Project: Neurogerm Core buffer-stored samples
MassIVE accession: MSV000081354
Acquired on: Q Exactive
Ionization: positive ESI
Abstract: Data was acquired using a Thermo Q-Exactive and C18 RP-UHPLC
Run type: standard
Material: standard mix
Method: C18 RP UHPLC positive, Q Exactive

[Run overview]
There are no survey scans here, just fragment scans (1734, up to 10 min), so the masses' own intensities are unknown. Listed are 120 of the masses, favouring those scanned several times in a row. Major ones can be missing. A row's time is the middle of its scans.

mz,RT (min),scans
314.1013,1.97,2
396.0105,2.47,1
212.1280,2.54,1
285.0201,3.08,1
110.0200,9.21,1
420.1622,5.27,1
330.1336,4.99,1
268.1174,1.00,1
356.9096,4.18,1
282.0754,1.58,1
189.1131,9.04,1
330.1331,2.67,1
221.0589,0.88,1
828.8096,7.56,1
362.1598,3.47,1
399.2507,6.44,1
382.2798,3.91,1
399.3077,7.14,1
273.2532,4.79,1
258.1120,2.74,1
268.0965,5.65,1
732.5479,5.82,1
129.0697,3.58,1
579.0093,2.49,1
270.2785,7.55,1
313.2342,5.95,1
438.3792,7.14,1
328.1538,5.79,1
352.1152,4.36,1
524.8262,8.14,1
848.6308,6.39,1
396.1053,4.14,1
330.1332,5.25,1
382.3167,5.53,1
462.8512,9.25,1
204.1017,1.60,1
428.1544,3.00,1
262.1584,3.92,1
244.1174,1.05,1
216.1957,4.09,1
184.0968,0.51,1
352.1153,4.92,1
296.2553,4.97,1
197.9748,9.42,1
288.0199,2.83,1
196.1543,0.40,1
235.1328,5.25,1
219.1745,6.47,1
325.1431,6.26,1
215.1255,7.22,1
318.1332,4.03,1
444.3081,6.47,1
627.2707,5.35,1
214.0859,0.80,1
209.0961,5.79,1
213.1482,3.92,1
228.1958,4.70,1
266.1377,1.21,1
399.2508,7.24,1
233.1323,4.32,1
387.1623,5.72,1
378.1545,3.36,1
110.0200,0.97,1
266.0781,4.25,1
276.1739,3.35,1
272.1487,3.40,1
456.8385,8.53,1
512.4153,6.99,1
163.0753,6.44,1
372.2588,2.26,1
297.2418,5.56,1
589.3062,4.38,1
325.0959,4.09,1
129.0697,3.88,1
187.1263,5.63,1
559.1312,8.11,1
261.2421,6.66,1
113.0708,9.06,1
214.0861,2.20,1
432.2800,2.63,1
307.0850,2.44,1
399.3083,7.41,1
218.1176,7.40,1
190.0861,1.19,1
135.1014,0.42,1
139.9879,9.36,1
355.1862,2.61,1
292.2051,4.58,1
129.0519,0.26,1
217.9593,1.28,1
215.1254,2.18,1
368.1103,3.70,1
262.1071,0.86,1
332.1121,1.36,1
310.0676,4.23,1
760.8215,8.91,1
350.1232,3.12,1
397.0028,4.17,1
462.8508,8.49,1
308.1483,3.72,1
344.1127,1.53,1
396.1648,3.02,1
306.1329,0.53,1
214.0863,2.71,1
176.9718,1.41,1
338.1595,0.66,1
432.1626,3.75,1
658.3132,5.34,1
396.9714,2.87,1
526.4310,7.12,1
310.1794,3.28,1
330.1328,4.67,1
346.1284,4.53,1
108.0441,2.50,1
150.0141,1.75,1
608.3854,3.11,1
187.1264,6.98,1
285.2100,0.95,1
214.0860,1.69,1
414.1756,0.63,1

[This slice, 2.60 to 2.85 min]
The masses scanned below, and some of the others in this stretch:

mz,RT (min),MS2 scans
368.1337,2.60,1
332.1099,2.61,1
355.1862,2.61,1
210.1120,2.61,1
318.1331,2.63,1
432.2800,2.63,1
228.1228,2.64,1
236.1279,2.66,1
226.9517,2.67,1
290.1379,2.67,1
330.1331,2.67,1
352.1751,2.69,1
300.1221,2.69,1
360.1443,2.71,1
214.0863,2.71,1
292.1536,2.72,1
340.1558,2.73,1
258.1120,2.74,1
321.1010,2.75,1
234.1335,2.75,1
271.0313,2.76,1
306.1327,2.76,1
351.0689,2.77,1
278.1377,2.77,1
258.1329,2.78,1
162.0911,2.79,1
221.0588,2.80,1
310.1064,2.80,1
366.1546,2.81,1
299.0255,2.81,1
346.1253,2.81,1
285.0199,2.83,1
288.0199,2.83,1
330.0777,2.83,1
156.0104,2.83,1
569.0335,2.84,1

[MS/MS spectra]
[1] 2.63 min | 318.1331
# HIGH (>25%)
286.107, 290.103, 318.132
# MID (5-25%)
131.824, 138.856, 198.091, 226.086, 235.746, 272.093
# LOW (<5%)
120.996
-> Tentative composition C17H20NO5+.
Chance of each structure for C17H19NO5 [M+H]+: CCOc1cc(C=C2C(=O)N(C)C(C)=C2C(=O)OC)ccc1O: 20%; COC(=O)C1=C(C)NC(C)=C(C(=O)OC)C1c1cccc(O)c1: 4%; C=C1NC(C)=C(C(=O)OC)C(c2cccc(O)c2)C1C(=O)OC: 4%; none of these: 72%
Annotated peaks: 198.091 C13H12NO+; 226.086 C14H12NO2+ (loss of C3H8O3); 272.093 C15H14NO4+ (loss of C2H6O); 286.107 C16H16NO4+ (loss of CH4O); 290.103 C15H16NO5+ (loss of C2H4); 318.132 C17H20NO5+ precursor

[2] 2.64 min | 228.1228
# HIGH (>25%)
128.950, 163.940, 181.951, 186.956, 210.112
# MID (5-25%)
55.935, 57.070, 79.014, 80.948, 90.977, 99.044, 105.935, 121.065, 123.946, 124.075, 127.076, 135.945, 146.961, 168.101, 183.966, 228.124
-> Tentative composition C11H18NO4+.

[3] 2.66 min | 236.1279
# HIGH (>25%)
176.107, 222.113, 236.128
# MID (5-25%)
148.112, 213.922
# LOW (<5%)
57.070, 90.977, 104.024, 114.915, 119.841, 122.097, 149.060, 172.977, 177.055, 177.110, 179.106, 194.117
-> The ion is C13H18NO3+.
Chance of each structure for C13H17NO3 [M+H]+: [2-oxo-1-phenyl-2-(propan-2-ylamino)ethyl] acetate, CC(=O)OC(C(=O)NC(C)C)c1ccccc1: 10%; none of these: 90%
Annotated peaks: 148.112 C10H14N+ (loss of C3H4O3); 176.107 C11H14NO+ (loss of C2H4O2); 222.113 C12H16NO3+ (loss of CH2); 236.128 C13H18NO3+ precursor

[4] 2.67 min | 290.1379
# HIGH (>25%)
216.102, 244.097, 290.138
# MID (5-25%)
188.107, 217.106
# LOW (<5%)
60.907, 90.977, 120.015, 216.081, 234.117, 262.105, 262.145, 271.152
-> Ion C16H20NO4+, likely [M+H]+ of C16H19NO4; structure open.
Annotated peaks: 188.107 C12H14NO+; 216.102 C13H14NO2+ (loss of C3H6O2); 244.097 C14H14NO3+ (loss of C2H6O); 290.138 C16H20NO4+ precursor

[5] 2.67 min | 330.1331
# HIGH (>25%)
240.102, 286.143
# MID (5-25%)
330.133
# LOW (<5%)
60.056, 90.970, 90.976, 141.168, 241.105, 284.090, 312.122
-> Ion C18H20NO5+, likely [M+H]+ of C18H19NO5; structure open.
Annotated peaks: 240.102 C15H14NO2+ (loss of C3H6O3); 286.143 C17H20NO3+ (loss of CO2); 330.133 C18H20NO5+ precursor

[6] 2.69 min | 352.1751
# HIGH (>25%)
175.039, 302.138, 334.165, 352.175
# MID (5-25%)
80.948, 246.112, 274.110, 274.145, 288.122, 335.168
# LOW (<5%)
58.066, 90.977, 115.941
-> Ion C18H26NO6+, likely [M+H]+ of C18H25NO6; structure open.
Annotated peaks: 175.039 C10H7O3+; 246.112 C14H16NO3+; 274.145 C16H20NO3+ (loss of C2H6O3); 288.122 C16H18NO4+; 302.138 C17H20NO4+; 334.165 C18H24NO5+ (loss of H2O); 352.175 C18H26NO6+ precursor

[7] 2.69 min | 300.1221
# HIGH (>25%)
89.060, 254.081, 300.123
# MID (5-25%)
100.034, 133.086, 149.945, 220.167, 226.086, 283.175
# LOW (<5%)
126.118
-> [M+H]+ of C17H17NO4; best candidate, uncertain: ethyl 2-ethoxy-5-hydroxy-1H-benzo[g]indole-3-carboxylate, CCOC(=O)c1c(OCC)[nH]c2c1cc(O)c1ccccc12.
Chance of each structure for C17H17NO4 [M+H]+: ethyl 2-ethoxy-5-hydroxy-1H-benzo[g]indole-3-carboxylate, CCOC(=O)c1c(OCC)[nH]c2c1cc(O)c1ccccc12: 65%; none of these: 35%
Annotated peaks: 226.086 C14H12NO2+ (loss of C3H6O2); 254.081 C15H12NO3+ (loss of C2H6O); 300.123 C17H18NO4+ precursor

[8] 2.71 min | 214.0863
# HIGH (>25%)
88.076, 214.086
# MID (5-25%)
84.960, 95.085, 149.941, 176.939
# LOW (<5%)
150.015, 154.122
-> By mass alone: 88.076 C4H10NO+. No confident formula. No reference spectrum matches.

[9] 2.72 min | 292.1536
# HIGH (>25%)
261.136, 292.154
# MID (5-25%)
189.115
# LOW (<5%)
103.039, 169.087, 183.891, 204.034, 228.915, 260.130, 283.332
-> Tentative composition C16H22NO4+.
Annotated peaks: 103.039 C4H7O3+; 169.087 C9H13O3+; 189.115 C12H15NO+•; 261.136 C15H19NO3+•; 292.154 C16H22NO4+ precursor

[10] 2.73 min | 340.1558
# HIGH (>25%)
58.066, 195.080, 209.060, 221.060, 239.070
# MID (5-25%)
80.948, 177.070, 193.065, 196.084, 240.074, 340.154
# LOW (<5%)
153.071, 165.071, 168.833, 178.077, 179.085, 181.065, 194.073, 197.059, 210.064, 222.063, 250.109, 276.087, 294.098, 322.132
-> The ion is C20H22NO4+.
Annotated peaks: 58.066 C3H8N+; 177.070 C14H9+; 193.065 C14H9O+; 195.080 C14H11O+; 209.060 C14H9O2+; 221.060 C15H9O2+; 239.070 C15H11O3+; 340.154 C20H22NO4+ precursor

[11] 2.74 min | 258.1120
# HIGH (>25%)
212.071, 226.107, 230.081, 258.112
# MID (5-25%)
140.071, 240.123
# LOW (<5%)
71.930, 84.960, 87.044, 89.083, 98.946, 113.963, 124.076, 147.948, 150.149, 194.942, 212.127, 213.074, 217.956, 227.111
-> Ion C15H16NO3+, likely [M+H]+ of C15H15NO3; structure open. A better scan would help confirm this.
Annotated peaks: 140.071 C7H10NO2+; 212.071 C13H10NO2+ (loss of C2H6O); 230.081 C13H12NO3+ (loss of C2H4); 258.112 C15H16NO3+ precursor

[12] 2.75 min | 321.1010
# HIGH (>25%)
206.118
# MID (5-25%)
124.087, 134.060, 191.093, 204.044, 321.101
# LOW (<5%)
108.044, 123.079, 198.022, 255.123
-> [M+H]+ of C14H16N4O3S, probably N4-Acetylsulfamethazine, CC(=O)Nc1ccc(S(=O)(=O)Nc2nc(C)cc(C)n2)cc1. Likely class: Benzene and substituted derivatives.
Chance of each structure for C14H16N4O3S [M+H]+: N4-Acetylsulfamethazine, CC(=O)Nc1ccc(S(=O)(=O)Nc2nc(C)cc(C)n2)cc1: 74%; CC(=O)Nc1ccc(S(=O)(=O)Nc2cc(C)nc(C)n2)cc1: 7%; none of these: 19%
Annotated peaks: 124.087 C6H10N3+; 134.060 C8H8NO+; 191.093 C9H11N4O+; 198.022 C8H8NO3S+; 204.044 C6H10N3O3S+; 206.118 C12H16NO2+; 321.101 C14H17N4O3S+ precursor

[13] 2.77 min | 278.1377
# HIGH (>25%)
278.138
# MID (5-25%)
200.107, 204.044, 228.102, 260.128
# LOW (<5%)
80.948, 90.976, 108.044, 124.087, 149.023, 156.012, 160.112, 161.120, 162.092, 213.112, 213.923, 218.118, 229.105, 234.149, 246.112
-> Ion C15H20NO4+, likely [M+H]+ of C15H19NO4; structure open.
Annotated peaks: 108.044 C6H6NO+; 149.023 C8H5O3+; 160.112 C11H14N+; 162.092 C10H12NO+; 200.107 C13H14NO+ (loss of C2H6O3); 218.118 C13H16NO2+ (loss of C2H4O2); 228.102 C14H14NO2+; 234.149 C14H20NO2+ (loss of CO2); 246.112 C14H16NO3+ (loss of CH4O); 260.128 C15H18NO3+ (loss of H2O); 278.138 C15H20NO4+ precursor

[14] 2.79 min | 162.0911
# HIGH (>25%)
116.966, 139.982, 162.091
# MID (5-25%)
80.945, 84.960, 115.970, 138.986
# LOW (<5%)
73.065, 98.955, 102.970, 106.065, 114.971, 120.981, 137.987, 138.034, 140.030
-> The ion is C10H12NO+. Much of the strong signal is not assigned to this ion.

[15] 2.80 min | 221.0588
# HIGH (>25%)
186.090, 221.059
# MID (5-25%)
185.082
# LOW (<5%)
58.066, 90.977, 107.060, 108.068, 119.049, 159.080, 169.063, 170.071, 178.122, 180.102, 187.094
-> Ion C10H10ClN4+, likely [M+H]+ of C10H9ClN4; structure open.
Chance of each structure for C10H9ClN4 [M+H]+: 4-N-(6-chloropyridazin-3-yl)benzene-1,4-diamine, Nc1ccc(Nc2ccc(Cl)nn2)cc1: 22%; Nc1ccc(Nc2nccc(Cl)n2)cc1 (in silico): 3%; none of these: 75%
Annotated peaks: 185.082 C10H9N4+ (loss of HCl); 186.090 C10H10N4+•; 221.059 C10H10ClN4+ precursor

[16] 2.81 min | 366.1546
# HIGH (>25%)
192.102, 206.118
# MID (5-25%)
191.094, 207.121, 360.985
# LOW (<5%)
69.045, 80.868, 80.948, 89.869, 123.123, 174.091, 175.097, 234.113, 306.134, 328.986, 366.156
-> Tentative composition C18H24NO7+.
Annotated peaks: 191.094 C11H13NO2+•; 192.102 C11H14NO2+; 206.118 C12H16NO2+; 366.156 C18H24NO7+ precursor

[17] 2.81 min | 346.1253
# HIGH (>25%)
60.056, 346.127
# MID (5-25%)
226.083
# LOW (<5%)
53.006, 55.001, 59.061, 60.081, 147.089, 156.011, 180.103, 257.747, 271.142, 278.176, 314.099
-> Tentative composition C16H21NNaO6+. Another ion of the same compound would help confirm this.
Annotated peaks: 226.083 C12H13NNaO2+; 346.127 C16H21NNaO6+ precursor

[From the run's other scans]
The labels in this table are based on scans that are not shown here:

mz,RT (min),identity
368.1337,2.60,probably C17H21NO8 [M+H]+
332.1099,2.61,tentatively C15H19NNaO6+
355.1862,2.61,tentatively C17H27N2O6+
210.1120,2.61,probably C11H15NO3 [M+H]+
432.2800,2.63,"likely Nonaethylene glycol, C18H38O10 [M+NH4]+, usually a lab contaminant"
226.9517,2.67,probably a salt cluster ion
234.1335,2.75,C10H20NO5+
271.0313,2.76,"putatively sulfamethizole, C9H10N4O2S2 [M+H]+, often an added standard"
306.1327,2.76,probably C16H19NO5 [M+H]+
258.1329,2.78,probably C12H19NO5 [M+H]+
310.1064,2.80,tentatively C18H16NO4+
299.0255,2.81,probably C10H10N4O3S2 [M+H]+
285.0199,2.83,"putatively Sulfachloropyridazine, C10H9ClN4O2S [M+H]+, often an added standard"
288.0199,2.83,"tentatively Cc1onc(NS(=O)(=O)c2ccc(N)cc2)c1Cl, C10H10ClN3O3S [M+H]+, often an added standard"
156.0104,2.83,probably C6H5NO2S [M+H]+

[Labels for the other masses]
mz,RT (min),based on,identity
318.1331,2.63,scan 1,tentatively C17H20NO5+
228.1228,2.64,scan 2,tentatively C11H18NO4+
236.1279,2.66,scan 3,C13H18NO3+
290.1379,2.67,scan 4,probably C16H19NO4 [M+H]+
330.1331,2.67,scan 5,probably C18H19NO5 [M+H]+
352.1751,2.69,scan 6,probably C18H25NO6 [M+H]+
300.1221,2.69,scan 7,"tentatively ethyl 2-ethoxy-5-hydroxy-1H-benzo[g]indole-3-carboxylate, C17H17NO4 [M+H]+"
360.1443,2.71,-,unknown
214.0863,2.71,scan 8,unknown
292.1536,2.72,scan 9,tentatively C16H22NO4+
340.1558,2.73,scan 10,C20H22NO4+
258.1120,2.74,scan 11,probably C15H15NO3 [M+H]+
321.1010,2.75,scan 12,"likely N4-Acetylsulfamethazine, C14H16N4O3S [M+H]+"
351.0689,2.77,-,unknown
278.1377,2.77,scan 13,probably C15H19NO4 [M+H]+
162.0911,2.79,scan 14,probably C10H12NO+ (the spectrum may be mixed)
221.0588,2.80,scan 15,probably C10H9ClN4 [M+H]+
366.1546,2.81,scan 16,tentatively C18H24NO7+
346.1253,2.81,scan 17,tentatively C16H21NNaO6+
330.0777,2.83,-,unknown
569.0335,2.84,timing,"probably [2M+H]+ of the molecule that gives 285.0199 (putatively Sulfachloropyridazine), often an added standard"

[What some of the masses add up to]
- At 2.83 min, 2 masses probably come from one molecule, putatively Sulfachloropyridazine (C10H9ClN4O2S), often an added standard: 285.0199 [M+H]+ and 569.0335 [2M+H]+.